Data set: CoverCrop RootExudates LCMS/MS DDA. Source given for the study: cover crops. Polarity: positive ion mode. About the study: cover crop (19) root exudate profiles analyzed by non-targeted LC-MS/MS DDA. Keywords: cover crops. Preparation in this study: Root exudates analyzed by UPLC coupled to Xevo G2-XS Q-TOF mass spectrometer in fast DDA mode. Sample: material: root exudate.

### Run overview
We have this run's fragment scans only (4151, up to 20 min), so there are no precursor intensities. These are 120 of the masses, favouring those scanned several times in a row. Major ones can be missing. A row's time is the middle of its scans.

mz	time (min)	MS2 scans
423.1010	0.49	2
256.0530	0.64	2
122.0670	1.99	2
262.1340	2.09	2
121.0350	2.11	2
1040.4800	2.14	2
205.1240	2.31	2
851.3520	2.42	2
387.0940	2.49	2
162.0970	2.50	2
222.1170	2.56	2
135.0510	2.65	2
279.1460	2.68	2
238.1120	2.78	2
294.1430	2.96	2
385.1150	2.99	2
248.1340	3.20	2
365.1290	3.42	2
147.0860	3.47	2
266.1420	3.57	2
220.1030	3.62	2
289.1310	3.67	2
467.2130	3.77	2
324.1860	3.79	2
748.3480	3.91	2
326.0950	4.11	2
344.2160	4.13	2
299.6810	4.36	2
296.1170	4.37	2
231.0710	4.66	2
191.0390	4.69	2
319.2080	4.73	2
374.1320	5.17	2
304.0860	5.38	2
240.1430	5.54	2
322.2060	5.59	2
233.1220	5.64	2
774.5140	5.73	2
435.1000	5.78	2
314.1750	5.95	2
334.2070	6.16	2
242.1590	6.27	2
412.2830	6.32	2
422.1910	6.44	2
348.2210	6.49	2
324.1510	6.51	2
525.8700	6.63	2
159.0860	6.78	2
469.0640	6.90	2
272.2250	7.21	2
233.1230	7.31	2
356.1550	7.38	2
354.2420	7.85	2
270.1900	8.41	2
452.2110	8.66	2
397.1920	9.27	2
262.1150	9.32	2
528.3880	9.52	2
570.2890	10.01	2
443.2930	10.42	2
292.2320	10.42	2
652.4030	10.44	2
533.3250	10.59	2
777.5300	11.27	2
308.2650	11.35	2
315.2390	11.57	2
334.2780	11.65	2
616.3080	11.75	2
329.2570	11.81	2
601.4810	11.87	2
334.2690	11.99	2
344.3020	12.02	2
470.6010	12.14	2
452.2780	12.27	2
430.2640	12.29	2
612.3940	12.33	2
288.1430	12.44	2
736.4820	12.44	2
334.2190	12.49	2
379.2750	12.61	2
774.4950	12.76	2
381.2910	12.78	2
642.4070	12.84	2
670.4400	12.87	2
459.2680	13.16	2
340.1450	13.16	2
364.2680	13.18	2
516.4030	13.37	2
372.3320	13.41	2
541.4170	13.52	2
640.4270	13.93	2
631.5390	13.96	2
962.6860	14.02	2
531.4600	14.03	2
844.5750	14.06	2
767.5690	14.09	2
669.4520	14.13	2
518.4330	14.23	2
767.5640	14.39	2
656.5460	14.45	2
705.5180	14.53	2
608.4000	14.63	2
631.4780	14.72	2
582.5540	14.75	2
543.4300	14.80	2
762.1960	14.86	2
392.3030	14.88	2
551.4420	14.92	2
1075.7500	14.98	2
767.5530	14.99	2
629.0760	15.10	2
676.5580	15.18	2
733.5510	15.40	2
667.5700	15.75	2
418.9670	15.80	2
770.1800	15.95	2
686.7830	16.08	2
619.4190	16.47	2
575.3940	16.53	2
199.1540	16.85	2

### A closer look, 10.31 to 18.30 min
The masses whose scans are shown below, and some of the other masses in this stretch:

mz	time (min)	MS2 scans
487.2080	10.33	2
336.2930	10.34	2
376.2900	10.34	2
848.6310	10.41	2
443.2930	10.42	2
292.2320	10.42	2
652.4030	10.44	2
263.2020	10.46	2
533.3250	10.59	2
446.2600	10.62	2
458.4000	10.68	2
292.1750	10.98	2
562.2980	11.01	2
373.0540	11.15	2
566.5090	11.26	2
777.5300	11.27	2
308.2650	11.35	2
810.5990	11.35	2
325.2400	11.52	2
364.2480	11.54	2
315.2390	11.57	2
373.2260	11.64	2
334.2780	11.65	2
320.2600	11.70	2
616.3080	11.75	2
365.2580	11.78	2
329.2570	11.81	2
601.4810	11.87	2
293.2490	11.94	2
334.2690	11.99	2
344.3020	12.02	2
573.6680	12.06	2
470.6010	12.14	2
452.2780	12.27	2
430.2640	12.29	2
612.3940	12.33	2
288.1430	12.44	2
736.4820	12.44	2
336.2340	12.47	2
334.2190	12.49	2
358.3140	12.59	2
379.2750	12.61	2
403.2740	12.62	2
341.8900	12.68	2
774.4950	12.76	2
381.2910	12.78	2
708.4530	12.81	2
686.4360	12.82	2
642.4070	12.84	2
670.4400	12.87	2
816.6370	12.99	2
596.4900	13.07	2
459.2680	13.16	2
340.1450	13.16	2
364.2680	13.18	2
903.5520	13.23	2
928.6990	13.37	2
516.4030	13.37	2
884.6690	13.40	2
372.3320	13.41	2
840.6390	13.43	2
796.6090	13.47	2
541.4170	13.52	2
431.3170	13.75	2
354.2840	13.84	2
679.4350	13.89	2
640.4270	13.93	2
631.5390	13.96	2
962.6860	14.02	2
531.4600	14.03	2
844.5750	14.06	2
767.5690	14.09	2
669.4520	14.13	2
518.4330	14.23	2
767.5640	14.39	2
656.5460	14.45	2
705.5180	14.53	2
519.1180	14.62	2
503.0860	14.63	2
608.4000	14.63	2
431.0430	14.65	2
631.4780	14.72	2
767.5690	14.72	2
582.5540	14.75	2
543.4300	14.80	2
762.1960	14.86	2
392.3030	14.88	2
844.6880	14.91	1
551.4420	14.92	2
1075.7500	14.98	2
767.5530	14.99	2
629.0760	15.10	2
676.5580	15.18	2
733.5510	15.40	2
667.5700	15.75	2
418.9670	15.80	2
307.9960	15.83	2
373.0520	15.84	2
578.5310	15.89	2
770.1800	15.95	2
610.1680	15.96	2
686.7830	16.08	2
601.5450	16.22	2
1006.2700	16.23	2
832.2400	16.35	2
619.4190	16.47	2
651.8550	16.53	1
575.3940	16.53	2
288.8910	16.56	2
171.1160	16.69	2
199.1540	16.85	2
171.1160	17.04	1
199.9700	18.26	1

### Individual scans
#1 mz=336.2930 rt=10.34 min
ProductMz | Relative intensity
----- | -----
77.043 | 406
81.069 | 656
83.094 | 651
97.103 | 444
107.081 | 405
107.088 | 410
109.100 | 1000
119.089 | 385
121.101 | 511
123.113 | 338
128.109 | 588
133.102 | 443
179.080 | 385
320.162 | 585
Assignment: Best ion formula, uncertain: C21H38NO2+.

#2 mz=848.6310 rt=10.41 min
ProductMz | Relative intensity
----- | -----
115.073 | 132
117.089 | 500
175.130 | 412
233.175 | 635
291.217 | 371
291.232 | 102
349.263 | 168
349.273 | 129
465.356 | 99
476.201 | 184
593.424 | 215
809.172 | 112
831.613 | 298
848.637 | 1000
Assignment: Best ion formula, uncertain: C42H90NO15+.

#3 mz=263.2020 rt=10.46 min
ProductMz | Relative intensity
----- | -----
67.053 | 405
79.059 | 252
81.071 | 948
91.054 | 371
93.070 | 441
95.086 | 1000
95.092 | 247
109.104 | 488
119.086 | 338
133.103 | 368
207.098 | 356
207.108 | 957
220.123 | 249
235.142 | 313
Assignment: Best ion formula, uncertain: C17H27O2+. Much of the strong signal is not assigned to this ion.

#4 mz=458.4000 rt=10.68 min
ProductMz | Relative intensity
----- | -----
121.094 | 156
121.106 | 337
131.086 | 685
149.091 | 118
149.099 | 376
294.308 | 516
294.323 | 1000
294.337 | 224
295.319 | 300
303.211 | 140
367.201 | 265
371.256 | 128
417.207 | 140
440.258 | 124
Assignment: Best ion formula, uncertain: C30H52NO2+. Much of the strong signal is not assigned to this ion.

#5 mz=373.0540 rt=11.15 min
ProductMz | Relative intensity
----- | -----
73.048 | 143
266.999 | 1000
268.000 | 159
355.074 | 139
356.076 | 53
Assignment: Likely siloxane background ion.

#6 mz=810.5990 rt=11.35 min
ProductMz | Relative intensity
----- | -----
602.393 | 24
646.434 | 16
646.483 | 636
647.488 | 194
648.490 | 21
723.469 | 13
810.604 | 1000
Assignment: Tentatively the lipid PC 38:4 (C46H85NO8P, [M]+).
Peaks: m/z 810.604 precursor; m/z 646.483 C35H69NO7P+ (loss of C11H16O)

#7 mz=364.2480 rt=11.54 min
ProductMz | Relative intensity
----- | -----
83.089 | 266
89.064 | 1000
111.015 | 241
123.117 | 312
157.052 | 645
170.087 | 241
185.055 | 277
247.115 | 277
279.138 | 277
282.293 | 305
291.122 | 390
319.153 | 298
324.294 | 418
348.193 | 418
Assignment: Best ion formula, uncertain: C21H34NO4+. This scan alone may not settle the call.

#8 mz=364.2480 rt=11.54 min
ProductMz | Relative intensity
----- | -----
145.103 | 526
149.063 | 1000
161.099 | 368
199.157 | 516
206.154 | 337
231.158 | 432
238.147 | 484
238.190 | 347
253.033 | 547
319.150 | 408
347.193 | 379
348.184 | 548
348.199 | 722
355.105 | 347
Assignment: Best ion formula, uncertain: C21H34NO4+.

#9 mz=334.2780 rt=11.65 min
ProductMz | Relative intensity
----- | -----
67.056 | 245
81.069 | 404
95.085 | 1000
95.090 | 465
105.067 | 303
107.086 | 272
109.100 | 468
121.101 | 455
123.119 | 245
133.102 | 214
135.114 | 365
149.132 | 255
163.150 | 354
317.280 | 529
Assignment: Best ion formula, uncertain: C21H36NO2+.
Peaks: m/z 149.132 C11H17+ (loss of C10H19NO2); m/z 133.102 C10H13+; m/z 121.101 C9H13+; m/z 109.100 C8H13+; m/z 107.086 C8H11+; m/z 95.085 C7H11+; m/z 81.069 C6H9+; m/z 67.056 C5H7+
Candidates for C21H32O2 [M+NH4]+, with the chance of each: pregnenolone, CC(=O)C1CCC2C3CC=C4CC(O)CCC4(C)C3CCC12C (7%); 5beta-pregnan-3,20-dione, CC(=O)C1CCC2C3CCC4CC(=O)CCC4(C)C3CCC12C (4%); something else (89%)

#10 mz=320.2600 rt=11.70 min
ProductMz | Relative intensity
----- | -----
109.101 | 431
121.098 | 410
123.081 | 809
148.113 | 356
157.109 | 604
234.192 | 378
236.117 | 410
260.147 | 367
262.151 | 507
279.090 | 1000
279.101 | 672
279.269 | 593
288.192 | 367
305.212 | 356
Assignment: Best ion formula, uncertain: C20H34NO2+.

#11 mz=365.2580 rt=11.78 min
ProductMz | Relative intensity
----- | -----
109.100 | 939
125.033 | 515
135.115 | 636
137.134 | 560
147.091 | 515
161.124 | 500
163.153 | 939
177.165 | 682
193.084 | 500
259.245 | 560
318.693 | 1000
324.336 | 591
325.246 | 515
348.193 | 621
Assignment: Best ion formula, uncertain: C24H33N2O+.

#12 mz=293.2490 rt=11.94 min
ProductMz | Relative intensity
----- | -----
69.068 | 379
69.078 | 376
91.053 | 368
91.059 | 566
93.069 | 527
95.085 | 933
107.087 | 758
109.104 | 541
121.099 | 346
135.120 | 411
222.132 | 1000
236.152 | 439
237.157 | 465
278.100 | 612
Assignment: Best ion formula, uncertain: C19H33O2+.

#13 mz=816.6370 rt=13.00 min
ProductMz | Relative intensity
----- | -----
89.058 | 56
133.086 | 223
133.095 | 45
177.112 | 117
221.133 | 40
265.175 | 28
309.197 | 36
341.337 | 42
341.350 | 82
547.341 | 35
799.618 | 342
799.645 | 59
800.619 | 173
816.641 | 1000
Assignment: Best ion formula, uncertain: C42H90NO13+.
Peaks: m/z 816.641 precursor; m/z 799.618 C42H87O13+ (loss of NH3); m/z 221.133 C17H17+; m/z 177.112 C8H17O4+; m/z 133.086 C6H13O3+; m/z 89.058 C4H9O2+
Candidates for C42H86O13 [M+NH4]+, with the chance of each: CCCCCCCCCCCCCCCCCCOCCOCCOCCOCCOCCOCCOCCOCCOCCOCCOCCOCCO (18%); something else (82%)

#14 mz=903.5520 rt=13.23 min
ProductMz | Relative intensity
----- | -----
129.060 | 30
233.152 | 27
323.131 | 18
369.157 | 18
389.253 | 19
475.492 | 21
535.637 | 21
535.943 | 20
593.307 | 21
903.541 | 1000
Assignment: Best ion formula, uncertain: C45H84KO15+. Another ion of the same compound would help confirm this.
Peaks: m/z 903.541 precursor; m/z 475.492 C33H63O+; m/z 389.253 C20H37O7+; m/z 369.157 C18H25O8+; m/z 323.131 C13H23O9+; m/z 233.152 C15H21O2+

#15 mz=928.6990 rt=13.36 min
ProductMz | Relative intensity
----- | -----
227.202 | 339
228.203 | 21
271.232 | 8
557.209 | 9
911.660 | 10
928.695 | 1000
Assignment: Best ion formula, uncertain: C48H98NO15+. This scan alone may not settle the call.
Peaks: m/z 928.695 precursor; m/z 227.202 C14H27O2+
Candidates for C48H94O15 [M+NH4]+, with the chance of each: CCCCCCCCCCCC(=O)OCCOCCOCCOCCOCCOCCOCCOCCOCCOCCOCCOCCOC(=O)CCCCCCCCCCC (26%); something else (74%)

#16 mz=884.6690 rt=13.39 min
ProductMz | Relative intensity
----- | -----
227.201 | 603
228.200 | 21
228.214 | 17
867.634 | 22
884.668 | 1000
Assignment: Likely CCCCCCCCCCCC(=O)OCCOCCOCCOCCOCCOCCOCCOCCOCCOCCOCCOC(=O)CCCCCCCCCCC or a close isomer (C46H90O14, [M+NH4]+).
Peaks: m/z 884.668 precursor; m/z 227.201 C14H27O2+

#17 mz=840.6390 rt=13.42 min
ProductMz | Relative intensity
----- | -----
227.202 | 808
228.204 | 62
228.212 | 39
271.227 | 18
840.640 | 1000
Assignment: Likely CCCCCCCCCCCC(=O)OCCOCCOCCOCCOCCOCCOCCOCCOCCOCCOC(=O)CCCCCCCCCCC or a close isomer (C44H86O13, [M+NH4]+).
Peaks: m/z 840.640 precursor; m/z 227.202 C14H27O2+

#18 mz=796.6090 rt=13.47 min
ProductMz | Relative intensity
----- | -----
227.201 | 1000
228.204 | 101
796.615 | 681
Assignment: [M+NH4]+ of C42H82O12; a weak lead is CCCCCCCCCCCC(=O)OCCOCCOCCOCCOCCOCCOCCOCCOCCOC(=O)CCCCCCCCCCC or something close to it.
Peaks: m/z 796.615 precursor; m/z 227.201 C14H27O2+

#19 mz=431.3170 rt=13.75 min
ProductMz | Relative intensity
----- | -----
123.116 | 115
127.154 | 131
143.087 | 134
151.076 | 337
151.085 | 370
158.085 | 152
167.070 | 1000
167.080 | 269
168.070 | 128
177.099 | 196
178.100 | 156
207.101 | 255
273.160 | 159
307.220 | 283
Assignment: Best ion formula, uncertain: C27H43O4+.

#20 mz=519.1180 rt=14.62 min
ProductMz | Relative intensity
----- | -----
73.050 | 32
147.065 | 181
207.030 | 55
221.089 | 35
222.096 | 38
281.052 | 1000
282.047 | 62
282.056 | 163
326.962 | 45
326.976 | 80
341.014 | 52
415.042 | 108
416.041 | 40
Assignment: Likely siloxane background ion.

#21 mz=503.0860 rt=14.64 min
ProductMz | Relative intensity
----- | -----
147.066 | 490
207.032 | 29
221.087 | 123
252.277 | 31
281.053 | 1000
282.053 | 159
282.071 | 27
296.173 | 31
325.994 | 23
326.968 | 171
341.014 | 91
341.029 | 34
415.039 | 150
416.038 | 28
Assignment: Likely siloxane background ion.

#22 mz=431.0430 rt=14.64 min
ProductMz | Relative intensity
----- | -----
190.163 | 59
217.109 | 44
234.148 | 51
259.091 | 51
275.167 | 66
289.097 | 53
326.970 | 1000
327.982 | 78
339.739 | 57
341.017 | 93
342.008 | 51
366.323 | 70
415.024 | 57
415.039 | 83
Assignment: Likely inorganic or metal-containing ion. This scan alone may not settle the call.

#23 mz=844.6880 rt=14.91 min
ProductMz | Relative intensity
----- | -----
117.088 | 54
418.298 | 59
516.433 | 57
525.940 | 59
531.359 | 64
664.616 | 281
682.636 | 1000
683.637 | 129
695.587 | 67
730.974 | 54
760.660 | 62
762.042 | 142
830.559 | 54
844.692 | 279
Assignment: Likely formula C48H93NO10 ([M+H]+, ion C48H94NO10+).
Peaks: m/z 844.692 precursor; m/z 760.660 C44H90NO8+ (loss of C4H4O2); m/z 695.587 C42H79O7+ (loss of C6H15NO3); m/z 682.636 C42H84NO5+ (loss of C6H10O5); m/z 418.298 C25H40NO4+

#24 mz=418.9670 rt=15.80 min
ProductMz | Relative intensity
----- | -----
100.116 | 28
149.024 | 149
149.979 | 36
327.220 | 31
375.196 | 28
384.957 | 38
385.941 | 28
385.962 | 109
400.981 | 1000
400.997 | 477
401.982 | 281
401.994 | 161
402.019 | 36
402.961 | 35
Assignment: Likely inorganic or metal-containing ion. This scan alone may not settle the call.

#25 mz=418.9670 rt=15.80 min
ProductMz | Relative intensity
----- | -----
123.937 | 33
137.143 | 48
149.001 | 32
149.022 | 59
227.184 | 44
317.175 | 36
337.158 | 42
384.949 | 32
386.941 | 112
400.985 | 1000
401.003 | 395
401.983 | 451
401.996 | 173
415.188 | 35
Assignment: Likely inorganic or metal-containing ion. This scan alone may not settle the call.

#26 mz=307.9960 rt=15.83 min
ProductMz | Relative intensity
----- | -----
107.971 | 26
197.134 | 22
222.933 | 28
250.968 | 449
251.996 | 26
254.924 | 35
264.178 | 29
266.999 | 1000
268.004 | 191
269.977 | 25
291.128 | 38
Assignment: Likely siloxane background ion.

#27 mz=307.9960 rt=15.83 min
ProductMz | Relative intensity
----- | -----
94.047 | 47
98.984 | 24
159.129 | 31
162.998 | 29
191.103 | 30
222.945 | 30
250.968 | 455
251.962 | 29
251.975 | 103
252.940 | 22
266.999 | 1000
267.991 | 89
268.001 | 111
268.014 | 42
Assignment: Likely siloxane background ion.

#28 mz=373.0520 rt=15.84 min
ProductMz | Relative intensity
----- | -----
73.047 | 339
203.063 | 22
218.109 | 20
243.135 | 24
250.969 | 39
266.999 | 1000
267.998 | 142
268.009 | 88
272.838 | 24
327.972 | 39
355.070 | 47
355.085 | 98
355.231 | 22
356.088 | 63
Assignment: Likely siloxane background ion.

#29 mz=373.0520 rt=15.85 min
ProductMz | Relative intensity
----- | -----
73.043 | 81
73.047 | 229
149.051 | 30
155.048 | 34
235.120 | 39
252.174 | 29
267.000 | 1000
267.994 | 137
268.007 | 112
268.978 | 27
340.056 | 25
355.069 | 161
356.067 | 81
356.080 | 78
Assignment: Likely siloxane background ion.

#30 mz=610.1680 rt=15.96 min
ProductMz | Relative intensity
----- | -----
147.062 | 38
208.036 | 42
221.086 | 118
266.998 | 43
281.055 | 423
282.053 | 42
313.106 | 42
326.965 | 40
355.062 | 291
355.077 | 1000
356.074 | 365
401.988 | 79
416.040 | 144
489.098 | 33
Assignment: Likely siloxane background ion.

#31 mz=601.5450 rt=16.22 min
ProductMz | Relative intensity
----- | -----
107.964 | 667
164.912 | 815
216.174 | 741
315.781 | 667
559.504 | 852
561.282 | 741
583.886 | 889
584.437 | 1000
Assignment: Likely inorganic or metal-containing ion.

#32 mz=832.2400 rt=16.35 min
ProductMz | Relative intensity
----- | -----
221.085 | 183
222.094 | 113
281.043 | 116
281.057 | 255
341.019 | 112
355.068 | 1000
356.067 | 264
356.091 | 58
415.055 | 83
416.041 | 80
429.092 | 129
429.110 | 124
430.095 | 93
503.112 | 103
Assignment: Likely siloxane background ion.

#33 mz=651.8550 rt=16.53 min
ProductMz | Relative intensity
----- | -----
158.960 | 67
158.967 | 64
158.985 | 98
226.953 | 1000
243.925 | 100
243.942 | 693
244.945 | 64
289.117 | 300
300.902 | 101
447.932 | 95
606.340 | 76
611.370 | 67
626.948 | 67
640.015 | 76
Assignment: Likely inorganic or metal-containing ion.

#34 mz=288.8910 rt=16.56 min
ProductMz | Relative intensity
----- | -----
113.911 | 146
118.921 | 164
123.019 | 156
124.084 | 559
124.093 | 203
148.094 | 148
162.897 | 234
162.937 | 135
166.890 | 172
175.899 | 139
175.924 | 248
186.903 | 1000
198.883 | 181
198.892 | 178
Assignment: Likely inorganic or metal-containing ion.

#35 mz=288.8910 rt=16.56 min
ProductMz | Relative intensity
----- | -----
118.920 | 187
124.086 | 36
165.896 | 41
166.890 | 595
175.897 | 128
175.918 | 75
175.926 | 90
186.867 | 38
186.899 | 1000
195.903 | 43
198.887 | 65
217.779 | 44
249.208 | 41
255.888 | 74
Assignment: Likely inorganic or metal-containing ion.

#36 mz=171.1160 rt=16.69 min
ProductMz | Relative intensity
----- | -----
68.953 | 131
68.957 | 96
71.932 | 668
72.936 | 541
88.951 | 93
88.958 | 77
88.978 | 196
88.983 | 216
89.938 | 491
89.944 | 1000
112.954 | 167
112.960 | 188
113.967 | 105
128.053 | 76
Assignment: Likely inorganic or metal-containing ion. This scan alone may not settle the call.

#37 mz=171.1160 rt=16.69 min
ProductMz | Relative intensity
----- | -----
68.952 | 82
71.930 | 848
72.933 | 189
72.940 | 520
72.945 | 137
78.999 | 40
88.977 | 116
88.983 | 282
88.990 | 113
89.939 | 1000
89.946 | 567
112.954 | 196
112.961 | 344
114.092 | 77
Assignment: Likely inorganic or metal-containing ion. This scan alone may not settle the call.

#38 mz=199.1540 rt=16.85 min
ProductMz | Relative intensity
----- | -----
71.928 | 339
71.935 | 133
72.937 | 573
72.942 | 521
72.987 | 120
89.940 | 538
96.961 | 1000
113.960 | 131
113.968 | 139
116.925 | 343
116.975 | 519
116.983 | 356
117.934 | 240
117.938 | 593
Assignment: Likely inorganic or metal-containing ion. This scan alone may not settle the call.

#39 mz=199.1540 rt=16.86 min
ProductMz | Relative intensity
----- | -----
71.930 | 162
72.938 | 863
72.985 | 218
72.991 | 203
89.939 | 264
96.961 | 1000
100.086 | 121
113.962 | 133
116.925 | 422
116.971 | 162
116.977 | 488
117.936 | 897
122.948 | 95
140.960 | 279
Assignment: Likely inorganic or metal-containing ion.

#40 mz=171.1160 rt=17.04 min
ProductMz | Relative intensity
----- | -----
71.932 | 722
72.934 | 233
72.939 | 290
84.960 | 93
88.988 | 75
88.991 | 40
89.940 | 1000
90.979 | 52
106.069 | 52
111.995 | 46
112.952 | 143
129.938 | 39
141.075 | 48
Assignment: Likely inorganic or metal-containing ion. This scan alone may not settle the call.

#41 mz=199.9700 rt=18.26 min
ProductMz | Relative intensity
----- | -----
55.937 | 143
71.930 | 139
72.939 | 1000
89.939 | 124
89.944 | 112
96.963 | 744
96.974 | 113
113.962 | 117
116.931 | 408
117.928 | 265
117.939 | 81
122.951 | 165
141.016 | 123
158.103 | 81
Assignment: Likely inorganic or metal-containing ion.

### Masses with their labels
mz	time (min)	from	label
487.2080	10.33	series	probably a PEG-type polymer or detergent, in a series 44.026 Da apart in neutral mass
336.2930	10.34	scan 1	tentatively C21H38NO2+
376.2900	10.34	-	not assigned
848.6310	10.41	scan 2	tentatively C42H90NO15+
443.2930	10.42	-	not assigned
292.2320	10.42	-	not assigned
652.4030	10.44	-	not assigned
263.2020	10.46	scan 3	tentatively C17H27O2+ (the spectrum may be mixed)
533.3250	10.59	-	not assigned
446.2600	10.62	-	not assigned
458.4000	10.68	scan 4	tentatively C30H52NO2+ (the spectrum may be mixed)
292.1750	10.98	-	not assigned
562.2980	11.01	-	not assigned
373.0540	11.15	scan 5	probably a siloxane background ion
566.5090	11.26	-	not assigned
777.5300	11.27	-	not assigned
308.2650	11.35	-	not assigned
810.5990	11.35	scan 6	tentatively PC 38:4, C46H85NO8P [M]+
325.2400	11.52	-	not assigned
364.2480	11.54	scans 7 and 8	tentatively C21H34NO4+
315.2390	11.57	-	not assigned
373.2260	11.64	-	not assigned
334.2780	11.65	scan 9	tentatively C21H36NO2+
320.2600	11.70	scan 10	tentatively C20H34NO2+
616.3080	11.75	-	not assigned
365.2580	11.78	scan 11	tentatively C24H33N2O+
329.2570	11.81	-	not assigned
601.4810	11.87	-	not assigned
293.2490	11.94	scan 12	tentatively C19H33O2+
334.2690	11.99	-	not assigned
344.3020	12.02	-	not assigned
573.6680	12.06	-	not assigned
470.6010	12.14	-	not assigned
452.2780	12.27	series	probably a PEG-type polymer or detergent, in a series 44.026 Da apart in neutral mass
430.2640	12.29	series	probably a PEG-type polymer or detergent, in a series 44.026 Da apart in neutral mass
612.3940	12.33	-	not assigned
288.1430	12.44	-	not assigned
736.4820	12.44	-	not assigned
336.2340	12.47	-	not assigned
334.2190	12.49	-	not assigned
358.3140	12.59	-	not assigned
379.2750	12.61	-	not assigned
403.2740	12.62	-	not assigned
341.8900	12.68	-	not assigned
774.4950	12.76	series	probably a PEG-type polymer or detergent, in a series 44.026 Da apart in neutral mass
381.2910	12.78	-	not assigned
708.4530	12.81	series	probably a PEG-type polymer or detergent, in a series 44.026 Da apart in neutral mass
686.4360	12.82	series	probably a PEG-type polymer or detergent, in a series 44.026 Da apart in neutral mass
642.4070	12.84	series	probably a PEG-type polymer or detergent, in a series 44.026 Da apart in neutral mass
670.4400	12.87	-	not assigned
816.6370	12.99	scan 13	tentatively C42H90NO13+
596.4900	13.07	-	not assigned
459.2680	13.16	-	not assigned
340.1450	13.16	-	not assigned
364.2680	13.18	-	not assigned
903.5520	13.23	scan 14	tentatively C45H84KO15+
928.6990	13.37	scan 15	tentatively C48H98NO15+
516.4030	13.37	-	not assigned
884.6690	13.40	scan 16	likely CCCCCCCCCCCC(=O)OCCOCCOCCOCCOCCOCCOCCOCCOCCOCCOCCOC(=O)CCCCCCCCCCC or an isomer, C46H90O14 [M+NH4]+, usually a lab contaminant
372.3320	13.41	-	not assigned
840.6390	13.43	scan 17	likely CCCCCCCCCCCC(=O)OCCOCCOCCOCCOCCOCCOCCOCCOCCOCCOC(=O)CCCCCCCCCCC or an isomer, C44H86O13 [M+NH4]+, usually a lab contaminant
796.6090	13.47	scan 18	tentatively CCCCCCCCCCCC(=O)OCCOCCOCCOCCOCCOCCOCCOCCOCCOC(=O)CCCCCCCCCCC or an isomer, C42H82O12 [M+NH4]+, usually a lab contaminant
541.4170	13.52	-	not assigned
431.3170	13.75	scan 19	tentatively C27H43O4+
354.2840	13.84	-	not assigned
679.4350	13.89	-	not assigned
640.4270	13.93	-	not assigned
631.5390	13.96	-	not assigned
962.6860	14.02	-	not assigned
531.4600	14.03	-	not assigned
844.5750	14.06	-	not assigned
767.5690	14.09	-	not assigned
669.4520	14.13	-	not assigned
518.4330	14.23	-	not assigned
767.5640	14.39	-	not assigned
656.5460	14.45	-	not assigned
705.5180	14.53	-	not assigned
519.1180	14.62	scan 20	probably a siloxane background ion
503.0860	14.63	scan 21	probably a siloxane background ion
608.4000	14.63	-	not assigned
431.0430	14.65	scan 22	probably an inorganic or metal-containing ion
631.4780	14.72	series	probably a PEG-type polymer or detergent, in a series 44.026 Da apart in neutral mass
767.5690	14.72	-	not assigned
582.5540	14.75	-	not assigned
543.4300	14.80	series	probably a PEG-type polymer or detergent, in a series 44.026 Da apart in neutral mass
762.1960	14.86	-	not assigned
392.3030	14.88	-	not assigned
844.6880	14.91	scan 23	probably C48H93NO10 [M+H]+
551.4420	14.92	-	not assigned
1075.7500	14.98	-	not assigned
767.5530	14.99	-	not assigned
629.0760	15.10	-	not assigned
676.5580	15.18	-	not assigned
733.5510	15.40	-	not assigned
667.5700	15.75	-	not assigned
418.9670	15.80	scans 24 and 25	probably an inorganic or metal-containing ion
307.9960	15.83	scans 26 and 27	probably a siloxane background ion
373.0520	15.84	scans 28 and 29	probably a siloxane background ion
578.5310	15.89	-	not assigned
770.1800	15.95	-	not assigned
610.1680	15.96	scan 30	probably a siloxane background ion
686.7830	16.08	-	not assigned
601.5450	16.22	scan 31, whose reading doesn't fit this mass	not assigned
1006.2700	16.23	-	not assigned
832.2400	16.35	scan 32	probably a siloxane background ion
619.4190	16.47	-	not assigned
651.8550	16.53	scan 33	probably an inorganic or metal-containing ion
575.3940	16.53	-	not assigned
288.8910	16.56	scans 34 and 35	probably an inorganic or metal-containing ion
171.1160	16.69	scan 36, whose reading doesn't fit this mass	not assigned
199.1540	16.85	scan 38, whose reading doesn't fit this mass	not assigned
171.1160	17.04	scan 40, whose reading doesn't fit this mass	not assigned
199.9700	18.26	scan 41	probably an inorganic or metal-containing ion